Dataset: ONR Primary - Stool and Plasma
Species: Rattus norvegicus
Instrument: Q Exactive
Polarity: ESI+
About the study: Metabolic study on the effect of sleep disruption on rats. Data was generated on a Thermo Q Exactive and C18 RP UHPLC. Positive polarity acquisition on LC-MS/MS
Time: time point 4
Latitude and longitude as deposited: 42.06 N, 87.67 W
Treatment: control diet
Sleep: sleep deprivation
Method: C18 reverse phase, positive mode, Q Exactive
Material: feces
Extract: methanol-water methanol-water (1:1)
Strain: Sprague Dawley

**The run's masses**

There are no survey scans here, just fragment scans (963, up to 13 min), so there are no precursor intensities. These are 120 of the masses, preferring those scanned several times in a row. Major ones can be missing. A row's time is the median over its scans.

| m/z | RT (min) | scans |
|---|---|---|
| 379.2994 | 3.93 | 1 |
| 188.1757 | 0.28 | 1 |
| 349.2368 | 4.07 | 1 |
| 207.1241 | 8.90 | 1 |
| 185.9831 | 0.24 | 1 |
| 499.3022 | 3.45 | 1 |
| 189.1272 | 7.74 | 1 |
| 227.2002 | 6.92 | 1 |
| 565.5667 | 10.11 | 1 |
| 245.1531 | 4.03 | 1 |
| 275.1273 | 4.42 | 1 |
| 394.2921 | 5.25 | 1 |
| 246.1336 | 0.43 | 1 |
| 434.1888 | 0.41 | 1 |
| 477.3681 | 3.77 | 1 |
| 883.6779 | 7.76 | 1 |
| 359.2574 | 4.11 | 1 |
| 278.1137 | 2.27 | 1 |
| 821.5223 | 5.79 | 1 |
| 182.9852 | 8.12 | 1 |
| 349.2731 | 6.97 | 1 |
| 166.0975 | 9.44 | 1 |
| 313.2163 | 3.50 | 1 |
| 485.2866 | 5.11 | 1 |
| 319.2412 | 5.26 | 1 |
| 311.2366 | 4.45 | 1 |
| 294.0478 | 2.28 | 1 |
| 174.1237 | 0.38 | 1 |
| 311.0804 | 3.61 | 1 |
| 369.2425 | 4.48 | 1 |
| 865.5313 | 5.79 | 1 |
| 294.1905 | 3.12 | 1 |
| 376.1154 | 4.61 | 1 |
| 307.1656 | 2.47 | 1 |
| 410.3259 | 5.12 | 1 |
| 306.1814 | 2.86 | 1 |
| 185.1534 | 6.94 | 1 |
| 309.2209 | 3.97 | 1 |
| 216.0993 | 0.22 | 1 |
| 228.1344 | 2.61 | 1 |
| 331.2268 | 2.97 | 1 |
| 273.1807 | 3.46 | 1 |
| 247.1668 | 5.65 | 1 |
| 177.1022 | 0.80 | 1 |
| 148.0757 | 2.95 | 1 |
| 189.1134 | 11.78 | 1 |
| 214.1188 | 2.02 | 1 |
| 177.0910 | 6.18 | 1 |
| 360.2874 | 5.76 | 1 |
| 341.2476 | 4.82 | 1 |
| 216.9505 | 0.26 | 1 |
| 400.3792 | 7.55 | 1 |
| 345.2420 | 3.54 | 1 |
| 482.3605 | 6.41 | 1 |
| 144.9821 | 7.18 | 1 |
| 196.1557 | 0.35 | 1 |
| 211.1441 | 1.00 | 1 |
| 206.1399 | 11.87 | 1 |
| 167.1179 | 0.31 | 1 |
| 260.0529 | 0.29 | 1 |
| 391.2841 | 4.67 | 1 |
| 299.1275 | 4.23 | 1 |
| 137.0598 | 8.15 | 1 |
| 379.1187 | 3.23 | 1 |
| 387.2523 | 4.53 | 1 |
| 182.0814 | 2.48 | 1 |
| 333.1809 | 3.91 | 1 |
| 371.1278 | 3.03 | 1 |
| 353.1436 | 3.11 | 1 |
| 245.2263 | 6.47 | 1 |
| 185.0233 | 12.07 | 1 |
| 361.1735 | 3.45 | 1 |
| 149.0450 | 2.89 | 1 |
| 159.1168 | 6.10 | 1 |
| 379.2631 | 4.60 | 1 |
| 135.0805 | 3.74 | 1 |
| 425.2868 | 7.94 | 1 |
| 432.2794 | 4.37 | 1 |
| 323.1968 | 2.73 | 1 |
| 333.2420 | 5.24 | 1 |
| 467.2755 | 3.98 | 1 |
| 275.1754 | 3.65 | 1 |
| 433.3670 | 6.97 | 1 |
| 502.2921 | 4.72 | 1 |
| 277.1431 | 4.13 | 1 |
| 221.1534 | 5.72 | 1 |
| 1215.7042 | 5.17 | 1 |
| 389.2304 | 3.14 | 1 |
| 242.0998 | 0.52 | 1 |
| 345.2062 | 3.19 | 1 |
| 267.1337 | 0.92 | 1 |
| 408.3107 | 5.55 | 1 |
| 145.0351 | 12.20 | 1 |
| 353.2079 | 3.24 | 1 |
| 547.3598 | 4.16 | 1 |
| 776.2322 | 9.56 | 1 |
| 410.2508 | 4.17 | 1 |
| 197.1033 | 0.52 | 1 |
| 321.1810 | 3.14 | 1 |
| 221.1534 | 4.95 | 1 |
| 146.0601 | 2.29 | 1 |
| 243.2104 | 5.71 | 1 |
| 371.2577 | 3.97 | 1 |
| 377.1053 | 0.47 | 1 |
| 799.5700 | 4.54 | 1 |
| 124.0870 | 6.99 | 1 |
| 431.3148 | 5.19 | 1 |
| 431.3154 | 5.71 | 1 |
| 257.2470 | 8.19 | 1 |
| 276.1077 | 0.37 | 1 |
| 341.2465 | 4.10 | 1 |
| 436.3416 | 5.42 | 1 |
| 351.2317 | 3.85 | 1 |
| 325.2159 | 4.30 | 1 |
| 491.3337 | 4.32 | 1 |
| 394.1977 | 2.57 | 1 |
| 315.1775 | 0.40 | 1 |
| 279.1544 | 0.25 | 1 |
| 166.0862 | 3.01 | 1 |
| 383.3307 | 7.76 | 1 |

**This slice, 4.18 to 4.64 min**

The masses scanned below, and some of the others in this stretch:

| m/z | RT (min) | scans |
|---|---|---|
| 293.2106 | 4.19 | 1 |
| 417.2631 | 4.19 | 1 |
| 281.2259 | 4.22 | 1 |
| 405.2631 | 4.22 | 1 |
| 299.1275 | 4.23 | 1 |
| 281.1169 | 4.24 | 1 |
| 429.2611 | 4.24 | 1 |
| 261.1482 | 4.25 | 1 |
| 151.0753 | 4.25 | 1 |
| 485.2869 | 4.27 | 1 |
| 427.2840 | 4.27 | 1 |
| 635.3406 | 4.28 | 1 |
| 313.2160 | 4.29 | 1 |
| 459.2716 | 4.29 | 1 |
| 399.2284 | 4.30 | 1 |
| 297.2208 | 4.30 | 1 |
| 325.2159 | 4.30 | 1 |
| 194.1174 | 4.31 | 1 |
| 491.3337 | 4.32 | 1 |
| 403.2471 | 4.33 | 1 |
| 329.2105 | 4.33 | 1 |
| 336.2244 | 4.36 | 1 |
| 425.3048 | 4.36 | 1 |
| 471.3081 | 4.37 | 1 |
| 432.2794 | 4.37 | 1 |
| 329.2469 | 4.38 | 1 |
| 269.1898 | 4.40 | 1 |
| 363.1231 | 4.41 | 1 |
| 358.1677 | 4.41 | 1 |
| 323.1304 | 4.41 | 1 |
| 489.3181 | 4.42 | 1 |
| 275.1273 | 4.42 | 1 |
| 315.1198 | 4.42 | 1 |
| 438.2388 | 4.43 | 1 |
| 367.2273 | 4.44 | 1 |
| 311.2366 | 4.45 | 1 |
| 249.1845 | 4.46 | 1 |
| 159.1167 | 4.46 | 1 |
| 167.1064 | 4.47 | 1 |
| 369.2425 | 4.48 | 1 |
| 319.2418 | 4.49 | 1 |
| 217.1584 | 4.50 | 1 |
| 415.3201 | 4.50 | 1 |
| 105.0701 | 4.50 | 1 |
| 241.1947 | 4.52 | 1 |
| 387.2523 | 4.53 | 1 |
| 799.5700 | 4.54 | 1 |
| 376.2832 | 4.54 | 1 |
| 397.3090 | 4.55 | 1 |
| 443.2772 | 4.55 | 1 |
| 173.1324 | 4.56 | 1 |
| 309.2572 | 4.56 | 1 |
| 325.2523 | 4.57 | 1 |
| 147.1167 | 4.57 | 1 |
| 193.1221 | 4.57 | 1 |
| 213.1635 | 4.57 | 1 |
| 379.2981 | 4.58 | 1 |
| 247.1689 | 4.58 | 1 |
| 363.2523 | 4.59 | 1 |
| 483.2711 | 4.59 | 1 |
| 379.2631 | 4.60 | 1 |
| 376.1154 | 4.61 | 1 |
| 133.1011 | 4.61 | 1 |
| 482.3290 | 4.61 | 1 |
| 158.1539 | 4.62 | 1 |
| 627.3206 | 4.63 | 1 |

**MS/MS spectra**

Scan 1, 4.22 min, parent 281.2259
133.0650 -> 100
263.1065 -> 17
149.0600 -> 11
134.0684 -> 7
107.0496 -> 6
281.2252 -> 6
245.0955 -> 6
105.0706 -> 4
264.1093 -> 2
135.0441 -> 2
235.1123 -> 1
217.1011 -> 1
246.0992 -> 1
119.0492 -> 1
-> Composition C21H29+; not identified further. A better scan would help confirm this. Some main peaks are unassigned, so the spectrum may be mixed.

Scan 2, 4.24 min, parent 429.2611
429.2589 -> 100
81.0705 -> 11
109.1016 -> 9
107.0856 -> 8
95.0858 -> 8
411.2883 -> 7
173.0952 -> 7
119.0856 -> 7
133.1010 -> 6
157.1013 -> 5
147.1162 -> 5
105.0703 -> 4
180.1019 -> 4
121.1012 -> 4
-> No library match. Formula: undetermined. Low-mass fragments fit 157.1013 C12H13+, 133.1010 C10H13+, 121.1012 C9H13+, 119.0856 C9H11+, 109.1016 C8H13+, 107.0856 C8H11+, 105.0703 C8H9+, 95.0858 C7H11+, 81.0705 C6H9+.

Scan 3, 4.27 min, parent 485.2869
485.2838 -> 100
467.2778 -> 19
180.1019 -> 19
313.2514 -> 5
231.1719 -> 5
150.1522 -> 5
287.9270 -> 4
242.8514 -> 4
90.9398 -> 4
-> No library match. Formula: undetermined. Precursor loses H2O to 467.2778.

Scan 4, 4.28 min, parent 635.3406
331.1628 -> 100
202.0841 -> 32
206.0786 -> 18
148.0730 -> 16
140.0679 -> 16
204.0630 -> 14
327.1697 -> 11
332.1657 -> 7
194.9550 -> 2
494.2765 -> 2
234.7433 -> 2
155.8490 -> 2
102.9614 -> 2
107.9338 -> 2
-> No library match. Ranked ion formulas (unconfirmed): C33H48N4NaO7+, score 0.09.

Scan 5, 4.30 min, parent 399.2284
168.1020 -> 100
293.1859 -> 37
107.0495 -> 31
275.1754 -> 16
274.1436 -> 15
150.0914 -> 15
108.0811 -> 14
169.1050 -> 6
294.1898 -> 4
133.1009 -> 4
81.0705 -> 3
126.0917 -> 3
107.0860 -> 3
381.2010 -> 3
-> Ion C23H31N2O4+, likely [M+H]+ of C23H30N2O4; structure open. (p = 0.83).
Fragment ions: 107.0495 C7H7O+; 108.0811 C7H10N+; 150.0914 C9H12NO+; 168.1020 C9H14NO2+; 274.1436 C16H20NO3+; 275.1754 C16H23N2O2+; 293.1859 C16H25N2O3+

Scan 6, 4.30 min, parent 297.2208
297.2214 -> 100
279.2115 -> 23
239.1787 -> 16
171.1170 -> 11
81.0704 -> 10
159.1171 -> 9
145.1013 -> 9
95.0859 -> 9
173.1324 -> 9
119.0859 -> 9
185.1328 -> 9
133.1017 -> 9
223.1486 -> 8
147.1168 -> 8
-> Composition C21H29O+; not identified further. (p = 1.00).
Fragment ions: 81.0704 C6H9+; 95.0859 C7H11+; 119.0859 C9H11+; 133.1017 C10H13+; 145.1013 C11H13+; 147.1168 C11H15+; 159.1171 C12H15+; 171.1170 C13H15+; 173.1324 C13H17+; 185.1328 C14H17+; 223.1486 C17H19+ (C4H10O lost); 279.2115 C21H27+ (H2O lost); 297.2214 precursor

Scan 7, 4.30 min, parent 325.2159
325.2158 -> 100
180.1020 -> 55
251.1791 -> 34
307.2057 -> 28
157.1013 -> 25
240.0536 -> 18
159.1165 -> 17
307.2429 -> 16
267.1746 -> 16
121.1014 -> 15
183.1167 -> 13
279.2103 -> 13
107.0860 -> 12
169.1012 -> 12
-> Composition C22H29O2+; not identified further. (p = 1.00).
Fragment ions: 107.0860 C8H11+; 121.1014 C9H13+; 157.1013 C12H13+; 159.1165 C12H15+; 169.1012 C13H13+; 183.1167 C14H15+; 251.1791 C19H23+ (C3H6O2 lost); 267.1746 C19H23O+ (C3H6O lost); 279.2103 C21H27+ (CH2O2 lost); 307.2057 C22H27O+ (H2O lost); 325.2158 precursor

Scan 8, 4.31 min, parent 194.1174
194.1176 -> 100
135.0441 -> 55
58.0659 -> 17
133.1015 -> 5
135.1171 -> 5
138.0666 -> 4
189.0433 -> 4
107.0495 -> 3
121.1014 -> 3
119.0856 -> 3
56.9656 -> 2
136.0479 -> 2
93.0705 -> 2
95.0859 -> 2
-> Composition C11H16NO2+; not identified further. (p = 1.00).
Fragment ions: 58.0659 C3H8N+; 107.0495 C7H7O+ (C4H9NO lost); 119.0856 C9H11+ (C2H5NO2 lost); 121.1014 C9H13+ (C2H3NO2 lost); 133.1015 C10H13+ (CH3NO2 lost); 135.0441 C8H7O2+ (C3H9N lost); 135.1171 C10H15+ (CHNO2 lost); 194.1176 precursor

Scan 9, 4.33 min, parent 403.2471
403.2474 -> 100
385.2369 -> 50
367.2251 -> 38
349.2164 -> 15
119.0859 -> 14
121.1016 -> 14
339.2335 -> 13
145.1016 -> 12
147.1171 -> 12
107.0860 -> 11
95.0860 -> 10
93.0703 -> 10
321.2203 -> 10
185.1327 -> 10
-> Likely Dehydrocholic acid, CC(CCC(=O)O)C1CCC2C3C(=O)CC4CC(=O)CCC4(C)C3CC(=O)C12C or a close isomer (C24H34O5, [M+H]+). (p = 0.82). Class: Steroids and steroid derivatives.
Fragment ions: 93.0703 C7H9+; 95.0860 C7H11+; 107.0860 C8H11+; 119.0859 C9H11+; 121.1016 C9H13+; 145.1016 C11H13+; 147.1171 C11H15+; 185.1327 C14H17+; 339.2335 C23H31O2+ (CH2O2 + H2O lost); 349.2164 C24H29O2+ (3 H2O lost); 385.2369 C24H33O4+ (H2O lost); 403.2474 precursor
Candidates for C24H34O5 [M+H]+, with the chance of each: Dehydrocholic acid, CC(CCC(=O)O)C1CCC2C3C(=O)CC4CC(=O)CCC4(C)C3CC(=O)C12C: 20%; 3,12,15-Trioxo-5beta-cholan-24-oic Acid, CC(CCC(=O)O)C1CC(=O)C2C3CCC4CC(=O)CCC4(C)C3CC(=O)C12C: 11%; CC(CCC(=O)O)C1CCC2C3CC(=O)C4CC(=O)CCC4(C)C3CC(=O)C12C: 8%; 1,3,7-Trioxo-5beta-cholan-24-oic Acid, CC(CCC(=O)O)C1CCC2C3C(=O)CC4CC(=O)CC(=O)C4(C)C3CCC12C: 6%; CC12C(=O)CC3C(C(=O)CC4(C)CC(=O)CCC34C)C1CCC2CCCC(=O)O: 3%; something else: 52%

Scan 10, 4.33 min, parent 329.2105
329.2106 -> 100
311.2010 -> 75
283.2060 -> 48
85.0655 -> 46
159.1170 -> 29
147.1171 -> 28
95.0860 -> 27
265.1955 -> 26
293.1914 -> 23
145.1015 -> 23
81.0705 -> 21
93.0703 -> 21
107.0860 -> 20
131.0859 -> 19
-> Composition C21H29O3+; not identified further. (p = 1.00).
Fragment ions: 81.0705 C6H9+; 85.0655 C5H9O+; 93.0703 C7H9+; 95.0860 C7H11+; 107.0860 C8H11+; 131.0859 C10H11+; 145.1015 C11H13+; 147.1171 C11H15+; 159.1170 C12H15+; 265.1955 C20H25+ (CH2O2 + H2O lost); 283.2060 C20H27O+ (CH2O2 lost); 293.1914 C21H25O+ (2 H2O lost); 311.2010 C21H27O2+ (H2O lost); 329.2106 precursor

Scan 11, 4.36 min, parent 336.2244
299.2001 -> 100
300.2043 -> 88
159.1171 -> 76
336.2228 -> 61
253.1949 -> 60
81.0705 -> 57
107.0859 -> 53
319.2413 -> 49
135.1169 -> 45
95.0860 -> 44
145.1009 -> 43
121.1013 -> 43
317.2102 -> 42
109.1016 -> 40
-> Ion C20H31O4+, likely [M+H]+ of C20H30O4; structure open. The selected precursor is its M+1 isotope peak. (p = 0.82)

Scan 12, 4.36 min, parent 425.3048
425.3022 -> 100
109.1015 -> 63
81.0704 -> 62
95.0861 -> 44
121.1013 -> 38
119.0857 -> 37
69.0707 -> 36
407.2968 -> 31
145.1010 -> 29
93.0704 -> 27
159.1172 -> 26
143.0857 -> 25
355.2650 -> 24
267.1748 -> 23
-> Composition C28H41O3+; not identified further. (p = 0.98). Class: Steroids and steroid derivatives.
Fragment ions: 69.0707 C5H9+; 81.0704 C6H9+; 93.0704 C7H9+; 95.0861 C7H11+; 109.1015 C8H13+; 119.0857 C9H11+; 121.1013 C9H13+; 143.0857 C11H11+; 145.1010 C11H13+; 159.1172 C12H15+; 267.1748 C19H23O+; 355.2650 C24H35O2+ (C4H6O lost); 407.2968 C28H39O2+ (H2O lost); 425.3022 precursor

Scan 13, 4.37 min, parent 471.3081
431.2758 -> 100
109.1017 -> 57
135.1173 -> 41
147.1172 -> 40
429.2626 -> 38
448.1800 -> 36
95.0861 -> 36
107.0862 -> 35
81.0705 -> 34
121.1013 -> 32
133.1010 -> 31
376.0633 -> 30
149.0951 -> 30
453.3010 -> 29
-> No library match. Formula: undetermined. Precursor loses C3H6 to 429.2626. Low-mass fragments fit 147.1172 C11H15+, 135.1173 C10H15+, 133.1010 C10H13+, 121.1013 C9H13+, 109.1017 C8H13+, 107.0862 C8H11+, 95.0861 C7H11+, 81.0705 C6H9+.

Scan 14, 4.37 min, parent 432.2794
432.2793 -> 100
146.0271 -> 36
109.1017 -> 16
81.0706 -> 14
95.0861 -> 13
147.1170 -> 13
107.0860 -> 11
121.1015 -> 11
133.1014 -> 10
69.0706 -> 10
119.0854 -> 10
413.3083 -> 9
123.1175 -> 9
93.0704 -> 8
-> Ion formula probably C24H40NaO5+. The selected precursor is its M+1 isotope peak. (p = 0.61)

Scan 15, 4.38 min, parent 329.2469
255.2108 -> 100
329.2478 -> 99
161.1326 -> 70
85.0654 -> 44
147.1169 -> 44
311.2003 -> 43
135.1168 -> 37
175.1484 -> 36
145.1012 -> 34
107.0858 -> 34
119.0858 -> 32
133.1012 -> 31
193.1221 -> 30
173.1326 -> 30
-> Composition C22H33O2+; not identified further. (p = 1.00). Class: Steroids and steroid derivatives.
Fragment ions: 85.0654 C5H9O+; 107.0858 C8H11+; 119.0858 C9H11+; 133.1012 C10H13+; 135.1168 C10H15+; 145.1012 C11H13+; 147.1169 C11H15+; 161.1326 C12H17+; 173.1326 C13H17+; 175.1484 C13H19+; 193.1221 C12H17O2+; 255.2108 C19H27+ (C3H6O2 lost); 329.2478 precursor

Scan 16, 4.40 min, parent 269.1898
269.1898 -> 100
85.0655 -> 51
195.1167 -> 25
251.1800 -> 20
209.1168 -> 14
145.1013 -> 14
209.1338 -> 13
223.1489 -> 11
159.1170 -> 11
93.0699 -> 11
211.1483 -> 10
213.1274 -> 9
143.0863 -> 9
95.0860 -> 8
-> Composition C19H25O+; not identified further. (p = 0.99).
Fragment ions: 85.0655 C5H9O+; 93.0699 C7H9+; 95.0860 C7H11+; 143.0863 C11H11+; 145.1013 C11H13+; 159.1170 C12H15+; 195.1167 C15H15+ (C4H10O lost); 209.1338 C16H17+ (C3H8O lost); 211.1483 C16H19+ (C3H6O lost); 213.1274 C15H17O+ (C4H8 lost); 223.1489 C17H19+ (C2H6O lost); 251.1800 C19H23+ (H2O lost); 269.1898 precursor

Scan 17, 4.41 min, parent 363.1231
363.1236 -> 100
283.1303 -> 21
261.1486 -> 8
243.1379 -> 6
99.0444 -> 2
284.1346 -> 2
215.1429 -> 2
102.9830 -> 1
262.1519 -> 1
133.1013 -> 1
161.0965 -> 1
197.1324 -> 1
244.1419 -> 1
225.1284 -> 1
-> Ion C17H24NaO5S+, likely [M+Na]+ of C17H24O5S; structure open. This ion alone may not settle the call. (p = 0.88).
Fragment ions: 99.0444 C5H7O2+; 102.9830 CH4NaO2S+; 215.1429 C15H19O+; 243.1379 C16H19O2+; 261.1486 C16H21O3+; 283.1303 C16H20NaO3+ (CH4O2S lost); 363.1236 precursor

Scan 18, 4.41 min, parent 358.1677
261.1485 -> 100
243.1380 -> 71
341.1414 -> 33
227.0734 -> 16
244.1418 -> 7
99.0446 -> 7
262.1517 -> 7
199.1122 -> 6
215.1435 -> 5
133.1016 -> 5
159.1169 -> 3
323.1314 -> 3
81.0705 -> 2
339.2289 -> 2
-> Appears at about the same time as scan 17, and together they fit one molecule, C17H24O5S, as [M+Na]+ there and [M+NH4]+ here. So this ion is probably C17H28NO5S+.
Fragment ions: 99.0446 C5H7O2+; 133.1016 C10H13+; 199.1122 C14H15O+; 215.1435 C15H19O+; 227.0734 C11H15O3S+; 243.1380 C16H19O2+; 261.1485 C16H21O3+; 341.1414 C17H25O5S+ (NH3 lost)

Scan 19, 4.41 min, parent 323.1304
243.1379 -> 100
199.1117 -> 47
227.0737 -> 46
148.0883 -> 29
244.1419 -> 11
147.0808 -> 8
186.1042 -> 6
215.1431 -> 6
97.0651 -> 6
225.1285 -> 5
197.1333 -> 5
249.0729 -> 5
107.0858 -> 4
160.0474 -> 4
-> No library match. Ranked ion formulas (unconfirmed): C17H23O4S+, score 0.77. The first would be C17H22O4S as [M+H]+. Under C17H23O4S+: fragments: 243.1379 C16H19O2+, 227.0737 C11H15O3S+, 225.1285 C16H17O+, 215.1431 C15H19O+, 199.1117 C14H15O+, 197.1333 C15H17+, 147.0808 C10H11O+, 107.0858 C8H11+, 97.0651 C6H9O+.

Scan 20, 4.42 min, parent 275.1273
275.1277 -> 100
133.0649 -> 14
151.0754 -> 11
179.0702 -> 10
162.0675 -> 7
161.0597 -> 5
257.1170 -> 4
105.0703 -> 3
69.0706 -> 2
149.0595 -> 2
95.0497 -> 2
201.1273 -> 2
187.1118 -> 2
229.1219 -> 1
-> Composition C16H19O4+; not identified further. (p = 1.00).
Fragment ions: 69.0706 C5H9+; 95.0497 C6H7O+; 105.0703 C8H9+; 133.0649 C9H9O+; 149.0595 C9H9O2+; 151.0754 C9H11O2+; 161.0597 C10H9O2+; 162.0675 C10H10O2+•; 179.0702 C10H11O3+ (C6H8O lost); 187.1118 C13H15O+ (C3H4O3 lost); 201.1273 C14H17O+ (C2H2O3 lost); 229.1219 C15H17O2+ (CH2O2 lost); 257.1170 C16H17O3+ (H2O lost); 275.1277 precursor

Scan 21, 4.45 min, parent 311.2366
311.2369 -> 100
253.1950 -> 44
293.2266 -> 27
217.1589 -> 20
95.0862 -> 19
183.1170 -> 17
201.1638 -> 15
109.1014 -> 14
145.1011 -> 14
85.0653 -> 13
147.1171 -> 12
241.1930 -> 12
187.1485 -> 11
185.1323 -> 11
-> Composition C22H31O+; not identified further. (p = 0.99).
Fragment ions: 85.0653 C5H9O+; 95.0862 C7H11+; 109.1014 C8H13+; 145.1011 C11H13+; 147.1171 C11H15+; 183.1170 C14H15+; 185.1323 C14H17+; 187.1485 C14H19+; 201.1638 C15H21+; 217.1589 C15H21O+ (C7H10 lost); 253.1950 C19H25+ (C3H6O lost); 293.2266 C22H29+ (H2O lost); 311.2369 precursor

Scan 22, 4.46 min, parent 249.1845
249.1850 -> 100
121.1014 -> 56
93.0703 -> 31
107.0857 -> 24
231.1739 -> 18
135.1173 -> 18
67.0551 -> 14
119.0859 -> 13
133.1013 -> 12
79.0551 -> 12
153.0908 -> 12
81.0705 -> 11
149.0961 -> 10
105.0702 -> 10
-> Composition C16H25O2+; not identified further. (p = 1.00).
Fragment ions: 67.0551 C5H7+; 79.0551 C6H7+; 81.0705 C6H9+; 93.0703 C7H9+; 105.0702 C8H9+; 107.0857 C8H11+; 119.0859 C9H11+; 121.1014 C9H13+; 133.1013 C10H13+; 135.1173 C10H15+; 149.0961 C10H13O+; 153.0908 C9H13O2+ (C7H12 lost); 231.1739 C16H23O+ (H2O lost); 249.1850 precursor

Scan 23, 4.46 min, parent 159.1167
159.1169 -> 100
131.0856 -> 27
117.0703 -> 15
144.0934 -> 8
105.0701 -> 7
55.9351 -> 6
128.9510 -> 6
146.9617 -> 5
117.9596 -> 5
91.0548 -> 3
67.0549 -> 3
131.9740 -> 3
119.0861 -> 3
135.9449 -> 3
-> Composition C12H15+; not identified further. (p = 1.00).
Fragment ions: 67.0549 C5H7+ (C7H8 lost); 91.0548 C7H7+ (C5H8 lost); 105.0701 C8H9+ (C4H6 lost); 117.0703 C9H9+ (C3H6 lost); 119.0861 C9H11+ (C3H4 lost); 131.0856 C10H11+ (C2H4 lost); 144.0934 C11H12+•; 159.1169 precursor
Candidates for C12H16O [M+H-H2O]+, with the chance of each: 4,6-dimethyl-1,2,3,4-tetrahydronaphthalen-1-ol, Cc1ccc2c(c1)C(C)CCC2O: 9%; 1,6-dimethyl-3,4-dihydro-2H-naphthalen-1-ol, Cc1ccc2c(c1)CCCC2(C)O: 9%; 4,5-dimethyl-1,2,3,4-tetrahydronaphthalen-1-ol, Cc1cccc2c1C(C)CCC2O: 5%; 2,2,5-trimethyl-1,3-dihydroinden-1-ol, Cc1ccc2c(c1)CC(C)(C)C2O: 3%; something else: 74%

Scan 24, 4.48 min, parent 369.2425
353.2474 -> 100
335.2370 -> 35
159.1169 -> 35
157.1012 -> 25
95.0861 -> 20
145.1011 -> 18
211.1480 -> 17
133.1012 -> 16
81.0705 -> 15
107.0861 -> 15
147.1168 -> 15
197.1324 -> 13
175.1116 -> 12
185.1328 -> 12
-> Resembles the [M+H-H2O]+ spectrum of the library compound (CC(C=CC(=O)O)C1CCC2C3C(=O)CC4CC(O)CCC4(C)C3CCC12C, m/z 371.2581); the precursor differs by -H2. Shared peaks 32, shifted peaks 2. Ion formula C24H33O3+. The link is tentative.
Fragment ions: 107.0861 C8H11+; 133.1012 C10H13+; 145.1011 C11H13+; 147.1168 C11H15+; 157.1012 C12H13+; 159.1169 C12H15+; 175.1116 C12H15O+; 185.1328 C14H17+; 197.1324 C15H17+; 211.1480 C16H19+

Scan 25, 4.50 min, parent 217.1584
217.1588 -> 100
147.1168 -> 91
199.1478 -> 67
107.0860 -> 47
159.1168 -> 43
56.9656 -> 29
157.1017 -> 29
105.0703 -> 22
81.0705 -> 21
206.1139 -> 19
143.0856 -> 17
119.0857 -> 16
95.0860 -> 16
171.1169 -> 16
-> Composition C15H21O+; not identified further. (p = 1.00). Class: Prenol lipids.
Fragment ions: 81.0705 C6H9+; 95.0860 C7H11+; 105.0703 C8H9+; 107.0860 C8H11+; 119.0857 C9H11+ (C6H10O lost); 143.0856 C11H11+ (C4H10O lost); 147.1168 C11H15+ (C4H6O lost); 157.1017 C12H13+ (C3H8O lost); 159.1168 C12H15+ (C3H6O lost); 171.1169 C13H15+ (C2H6O lost); 199.1478 C15H19+ (H2O lost); 217.1588 precursor

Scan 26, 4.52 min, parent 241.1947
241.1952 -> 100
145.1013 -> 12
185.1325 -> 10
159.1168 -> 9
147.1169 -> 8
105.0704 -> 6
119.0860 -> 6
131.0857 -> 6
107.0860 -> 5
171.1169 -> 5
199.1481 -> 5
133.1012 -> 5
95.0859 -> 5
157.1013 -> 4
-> Composition C18H25+; not identified further. (p = 1.00).
Fragment ions: 95.0859 C7H11+; 105.0704 C8H9+; 107.0860 C8H11+; 119.0860 C9H11+; 131.0857 C10H11+; 133.1012 C10H13+; 145.1013 C11H13+ (C7H12 lost); 147.1169 C11H15+ (C7H10 lost); 157.1013 C12H13+ (C6H12 lost); 159.1168 C12H15+ (C6H10 lost); 171.1169 C13H15+ (C5H10 lost); 185.1325 C14H17+ (C4H8 lost); 199.1481 C15H19+ (C3H6 lost); 241.1952 precursor

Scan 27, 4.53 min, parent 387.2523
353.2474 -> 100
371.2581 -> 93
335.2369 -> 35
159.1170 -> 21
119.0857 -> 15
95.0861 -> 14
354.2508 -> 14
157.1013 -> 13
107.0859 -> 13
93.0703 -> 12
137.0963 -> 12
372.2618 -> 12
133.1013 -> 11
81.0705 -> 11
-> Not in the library, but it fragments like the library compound (CC(CCC(=O)O)C1CCC2C3C(=O)CC4CC(=O)CCC4(C)C3CCC12C) offset by -2.0157 = -H2. 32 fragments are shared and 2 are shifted. That gives C24H34O4 ([M+H]+). Reads as two fewer hydrogens (one more ring or double bond). The formula is firmer than the structure.
Fragment ions: 81.0705 C6H9+; 93.0703 C7H9+; 95.0861 C7H11+; 107.0859 C8H11+; 119.0857 C9H11+; 133.1013 C10H13+; 157.1013 C12H13+; 159.1170 C12H15+

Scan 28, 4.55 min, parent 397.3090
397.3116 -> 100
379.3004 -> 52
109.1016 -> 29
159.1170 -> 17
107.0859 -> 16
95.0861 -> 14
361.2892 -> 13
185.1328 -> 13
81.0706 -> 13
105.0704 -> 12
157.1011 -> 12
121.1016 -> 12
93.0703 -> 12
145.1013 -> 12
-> Composition C27H41O2+; not identified further. (p = 1.00). Class: Steroids and steroid derivatives.
Fragment ions: 81.0706 C6H9+; 93.0703 C7H9+; 95.0861 C7H11+; 105.0704 C8H9+; 107.0859 C8H11+; 109.1016 C8H13+; 121.1016 C9H13+; 145.1013 C11H13+; 157.1011 C12H13+; 159.1170 C12H15+; 185.1328 C14H17+; 361.2892 C27H37+ (2 H2O lost); 379.3004 C27H39O+ (H2O lost); 397.3116 precursor

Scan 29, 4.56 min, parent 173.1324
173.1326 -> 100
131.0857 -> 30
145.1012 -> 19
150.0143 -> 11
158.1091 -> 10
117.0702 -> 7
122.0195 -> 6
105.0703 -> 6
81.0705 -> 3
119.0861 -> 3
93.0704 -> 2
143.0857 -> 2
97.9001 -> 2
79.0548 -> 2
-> Composition C13H17+; not identified further. (p = 1.00).
Fragment ions: 79.0548 C6H7+ (C7H10 lost); 81.0705 C6H9+ (C7H8 lost); 93.0704 C7H9+ (C6H8 lost); 105.0703 C8H9+ (C5H8 lost); 117.0702 C9H9+ (C4H8 lost); 119.0861 C9H11+ (C4H6 lost); 131.0857 C10H11+ (C3H6 lost); 143.0857 C11H11+ (C2H6 lost); 145.1012 C11H13+ (C2H4 lost); 158.1091 C12H14+•; 173.1326 precursor
Candidates, with the chance of each: 4,6,7-trimethyl-1,2,3,4-tetrahydronaphthalen-1-ol, Cc1cc2c(cc1C)C(O)CCC2C as [M+H-H2O]+: 10%; 2,2,4,7-tetramethyl-1,3-dihydroinden-1-ol, Cc1ccc(C)c2c1CC(C)(C)C2O as [M+H-H2O]+: 4%; 1,1,6-Trimethyl-1,2-dihydronaphthalene, Cc1ccc2c(c1)C=CCC2(C)C as [M+H]+: 3%; something else: 83%

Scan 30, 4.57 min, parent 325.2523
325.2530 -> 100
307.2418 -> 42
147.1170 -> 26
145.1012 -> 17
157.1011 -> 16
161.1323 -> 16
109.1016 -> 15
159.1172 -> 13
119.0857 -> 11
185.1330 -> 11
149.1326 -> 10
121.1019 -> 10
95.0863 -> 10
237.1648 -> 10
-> Composition C23H33O+; not identified further. (p = 0.99).
Fragment ions: 95.0863 C7H11+; 109.1016 C8H13+; 119.0857 C9H11+; 121.1019 C9H13+; 145.1012 C11H13+; 147.1170 C11H15+; 149.1326 C11H17+; 157.1011 C12H13+; 159.1172 C12H15+; 161.1323 C12H17+; 185.1330 C14H17+; 237.1648 C18H21+ (C5H12O lost); 307.2418 C23H31+ (H2O lost); 325.2530 precursor

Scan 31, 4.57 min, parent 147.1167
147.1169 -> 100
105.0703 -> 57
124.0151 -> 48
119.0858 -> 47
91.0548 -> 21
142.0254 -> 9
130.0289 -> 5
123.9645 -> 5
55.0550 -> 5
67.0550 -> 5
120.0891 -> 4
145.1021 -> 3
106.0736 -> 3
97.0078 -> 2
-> Composition C11H15+; not identified further. (p = 1.00).
Fragment ions: 55.0550 C4H7+ (C7H8 lost); 67.0550 C5H7+ (C6H8 lost); 91.0548 C7H7+ (C4H8 lost); 105.0703 C8H9+ (C3H6 lost); 119.0858 C9H11+ (C2H4 lost); 147.1169 precursor

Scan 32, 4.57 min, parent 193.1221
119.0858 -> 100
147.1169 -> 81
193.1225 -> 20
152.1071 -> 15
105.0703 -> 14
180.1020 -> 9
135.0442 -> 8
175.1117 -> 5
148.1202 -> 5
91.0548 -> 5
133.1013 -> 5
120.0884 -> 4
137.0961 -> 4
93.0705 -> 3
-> Ion C12H17O2+, likely [M+H]+ of C12H16O2; structure open. (p = 0.90).
Fragment ions: 91.0548 C7H7+; 105.0703 C8H9+ (C4H8O2 lost); 119.0858 C9H11+ (C3H6O2 lost); 133.1013 C10H13+ (C2H4O2 lost); 135.0442 C8H7O2+ (C4H10 lost); 147.1169 C11H15+ (CH2O2 lost); 175.1117 C12H15O+ (H2O lost); 193.1225 precursor

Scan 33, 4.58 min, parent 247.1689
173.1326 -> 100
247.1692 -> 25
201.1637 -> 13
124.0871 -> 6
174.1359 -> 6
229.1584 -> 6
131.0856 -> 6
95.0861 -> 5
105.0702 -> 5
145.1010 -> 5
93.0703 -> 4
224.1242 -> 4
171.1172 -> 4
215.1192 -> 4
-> Composition C16H23O2+; not identified further. (p = 1.00).
Fragment ions: 93.0703 C7H9+; 95.0861 C7H11+; 105.0702 C8H9+; 131.0856 C10H11+; 145.1010 C11H13+; 171.1172 C13H15+ (C3H8O2 lost); 173.1326 C13H17+ (C3H6O2 lost); 201.1637 C15H21+ (CH2O2 lost); 229.1584 C16H21O+ (H2O lost); 247.1692 precursor

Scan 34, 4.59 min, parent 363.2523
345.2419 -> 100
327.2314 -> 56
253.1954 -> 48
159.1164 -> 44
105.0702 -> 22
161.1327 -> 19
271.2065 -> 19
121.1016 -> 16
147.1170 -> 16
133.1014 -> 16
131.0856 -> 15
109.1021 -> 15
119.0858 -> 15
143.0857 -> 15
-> Ion C22H35O4+, likely [M+H]+ of C22H34O4; structure open. (p = 0.82). Class: Steroids and steroid derivatives.
Fragment ions: 105.0702 C8H9+; 109.1021 C8H13+; 119.0858 C9H11+; 121.1016 C9H13+; 131.0856 C10H11+; 133.1014 C10H13+; 143.0857 C11H11+; 147.1170 C11H15+; 159.1164 C12H15+; 161.1327 C12H17+; 253.1954 C19H25+; 271.2065 C19H27O+ (C3H8O3 lost); 327.2314 C22H31O2+ (2 H2O lost); 345.2419 C22H33O3+ (H2O lost)
Candidates, with the chance of each: Dinorhyocholic acid, CC(C(=O)O)C1CCC2C3C(O)C(O)C4CC(O)CCC4(C)C3CCC12C as [M+H-H2O]+: 12%; CC1C(=O)OC2CC3C4CCC5CC(O)C(O)CC5(C)C4CCC3(C)C21 as [M+H]+: 9%; CC(C(=O)O)C1CCC2C3CCC4CC(O)CCC4(C)C3C(=O)CC12C as [M+H]+: 8%; Dinoravicholic acid, CC(C(=O)O)C1C(O)CC2C3C(O)CC4CC(O)CCC4(C)C3CCC21C as [M+H-H2O]+: 7%; something else: 64%

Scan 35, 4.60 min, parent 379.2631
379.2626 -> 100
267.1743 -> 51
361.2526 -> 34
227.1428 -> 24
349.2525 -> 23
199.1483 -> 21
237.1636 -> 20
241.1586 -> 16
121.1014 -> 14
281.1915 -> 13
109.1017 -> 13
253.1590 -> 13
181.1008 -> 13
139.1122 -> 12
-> Level 4: C26H35O2+.
Fragment ions: 109.1017 C8H13+; 121.1014 C9H13+; 139.1122 C9H15O+; 181.1008 C14H13+; 199.1483 C15H19+; 227.1428 C16H19O+; 237.1636 C18H21+; 241.1586 C17H21O+; 253.1590 C18H21O+; 267.1743 C19H23O+; 281.1915 C20H25O+ (C6H10O lost); 349.2525 C25H33O+ (CH2O lost); 361.2526 C26H33O+ (H2O lost); 379.2626 precursor

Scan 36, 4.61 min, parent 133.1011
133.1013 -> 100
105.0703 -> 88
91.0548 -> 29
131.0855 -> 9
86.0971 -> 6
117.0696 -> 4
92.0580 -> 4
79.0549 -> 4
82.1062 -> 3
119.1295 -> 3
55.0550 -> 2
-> Composition C10H13+; not identified further. Possibly formed in the source. (p = 1.00).
Fragment ions: 79.0549 C6H7+ (C4H6 lost); 91.0548 C7H7+ (C3H6 lost); 105.0703 C8H9+ (C2H4 lost); 117.0696 C9H9+ (CH4 lost); 133.1013 precursor

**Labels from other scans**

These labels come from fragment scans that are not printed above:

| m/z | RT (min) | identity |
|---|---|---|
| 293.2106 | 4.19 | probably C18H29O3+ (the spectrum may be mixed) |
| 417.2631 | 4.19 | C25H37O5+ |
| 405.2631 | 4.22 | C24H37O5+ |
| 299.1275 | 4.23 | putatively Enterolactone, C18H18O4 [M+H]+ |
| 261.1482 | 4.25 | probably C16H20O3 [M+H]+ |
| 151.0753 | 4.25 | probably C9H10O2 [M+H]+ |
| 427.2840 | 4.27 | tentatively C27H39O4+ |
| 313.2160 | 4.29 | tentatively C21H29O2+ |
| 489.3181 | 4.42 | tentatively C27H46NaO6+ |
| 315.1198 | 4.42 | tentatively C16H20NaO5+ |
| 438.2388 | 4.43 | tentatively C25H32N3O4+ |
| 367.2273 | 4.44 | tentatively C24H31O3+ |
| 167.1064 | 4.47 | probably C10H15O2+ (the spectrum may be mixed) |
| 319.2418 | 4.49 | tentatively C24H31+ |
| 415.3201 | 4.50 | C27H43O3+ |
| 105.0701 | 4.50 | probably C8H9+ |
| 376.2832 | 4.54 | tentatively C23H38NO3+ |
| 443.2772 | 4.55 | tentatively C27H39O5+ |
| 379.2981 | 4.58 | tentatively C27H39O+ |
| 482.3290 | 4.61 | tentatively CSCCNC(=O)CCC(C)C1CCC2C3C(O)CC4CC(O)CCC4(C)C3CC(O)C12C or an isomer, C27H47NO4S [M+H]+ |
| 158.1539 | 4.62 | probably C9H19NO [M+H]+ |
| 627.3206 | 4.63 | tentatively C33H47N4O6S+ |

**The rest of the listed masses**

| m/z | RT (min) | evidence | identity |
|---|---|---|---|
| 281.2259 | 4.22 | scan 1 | probably C21H29+ (the spectrum may be mixed) |
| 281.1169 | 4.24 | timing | probably [M+H-H2O]+ of the molecule that gives 299.1275 (putatively Enterolactone) |
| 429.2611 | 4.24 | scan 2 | no label |
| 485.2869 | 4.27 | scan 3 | no label |
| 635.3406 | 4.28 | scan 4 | no label |
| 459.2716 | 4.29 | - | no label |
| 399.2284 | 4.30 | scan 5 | probably C23H30N2O4 [M+H]+ |
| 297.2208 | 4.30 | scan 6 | C21H29O+ |
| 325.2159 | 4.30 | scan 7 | C22H29O2+ |
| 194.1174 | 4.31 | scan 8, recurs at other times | C11H16NO2+ (perhaps background, or a peak's tail) |
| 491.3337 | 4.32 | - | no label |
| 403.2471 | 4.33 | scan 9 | likely Dehydrocholic acid or an isomer, C24H34O5 [M+H]+ |
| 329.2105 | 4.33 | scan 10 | C21H29O3+ |
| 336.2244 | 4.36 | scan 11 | perhaps an isotope peak of C20H31O4+ |
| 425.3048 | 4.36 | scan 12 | C28H41O3+ |
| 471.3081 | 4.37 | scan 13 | no label |
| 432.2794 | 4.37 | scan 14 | perhaps an isotope peak of C24H40NaO5+ |
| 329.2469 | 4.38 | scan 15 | C22H33O2+ |
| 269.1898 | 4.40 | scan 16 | C19H25O+ |
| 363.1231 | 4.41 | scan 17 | probably C17H24O5S [M+Na]+ |
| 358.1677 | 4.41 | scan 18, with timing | probably [M+NH4]+ of the molecule that gives 363.1231 (C17H24O5S) |
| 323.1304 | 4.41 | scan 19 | no label |
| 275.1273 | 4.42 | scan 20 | C16H19O4+ |
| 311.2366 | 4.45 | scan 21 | C22H31O+ |
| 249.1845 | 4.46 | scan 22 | C16H25O2+ |
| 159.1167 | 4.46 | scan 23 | C12H15+ |
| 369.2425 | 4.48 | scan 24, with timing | probably [M+H-H2O]+ of the molecule that gives 387.2523 (C24H34O4) |
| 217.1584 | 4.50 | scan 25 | C15H21O+ |
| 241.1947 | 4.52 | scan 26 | C18H25+ |
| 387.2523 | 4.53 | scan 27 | probably C24H34O4 [M+H]+ |
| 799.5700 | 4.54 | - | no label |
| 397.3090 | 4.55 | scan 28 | C27H41O2+ |
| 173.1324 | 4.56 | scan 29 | C13H17+ |
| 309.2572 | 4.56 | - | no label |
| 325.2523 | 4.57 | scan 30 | C23H33O+ |
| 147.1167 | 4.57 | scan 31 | C11H15+ |
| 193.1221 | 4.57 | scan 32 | probably C12H16O2 [M+H]+ |
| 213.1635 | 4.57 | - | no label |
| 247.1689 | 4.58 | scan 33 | C16H23O2+ |
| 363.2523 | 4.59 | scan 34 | probably C22H34O4 [M+H]+ |
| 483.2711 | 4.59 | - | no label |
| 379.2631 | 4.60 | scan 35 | C26H35O2+ |
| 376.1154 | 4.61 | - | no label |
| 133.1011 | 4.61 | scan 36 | C10H13+ |

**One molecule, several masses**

- At 4.23 min, 2 masses probably come from one molecule, putatively Enterolactone (C18H18O4): 299.1275 [M+H]+ and 281.1169 [M+H-H2O]+.
- At 4.41 min, 2 masses probably come from one molecule, C17H24O5S: 363.1231 [M+Na]+ and 358.1677 [M+NH4]+.
- At 4.53 min, 2 masses probably come from one molecule, C24H34O4: 387.2523 [M+H]+ and 369.2425 [M+H-H2O]+.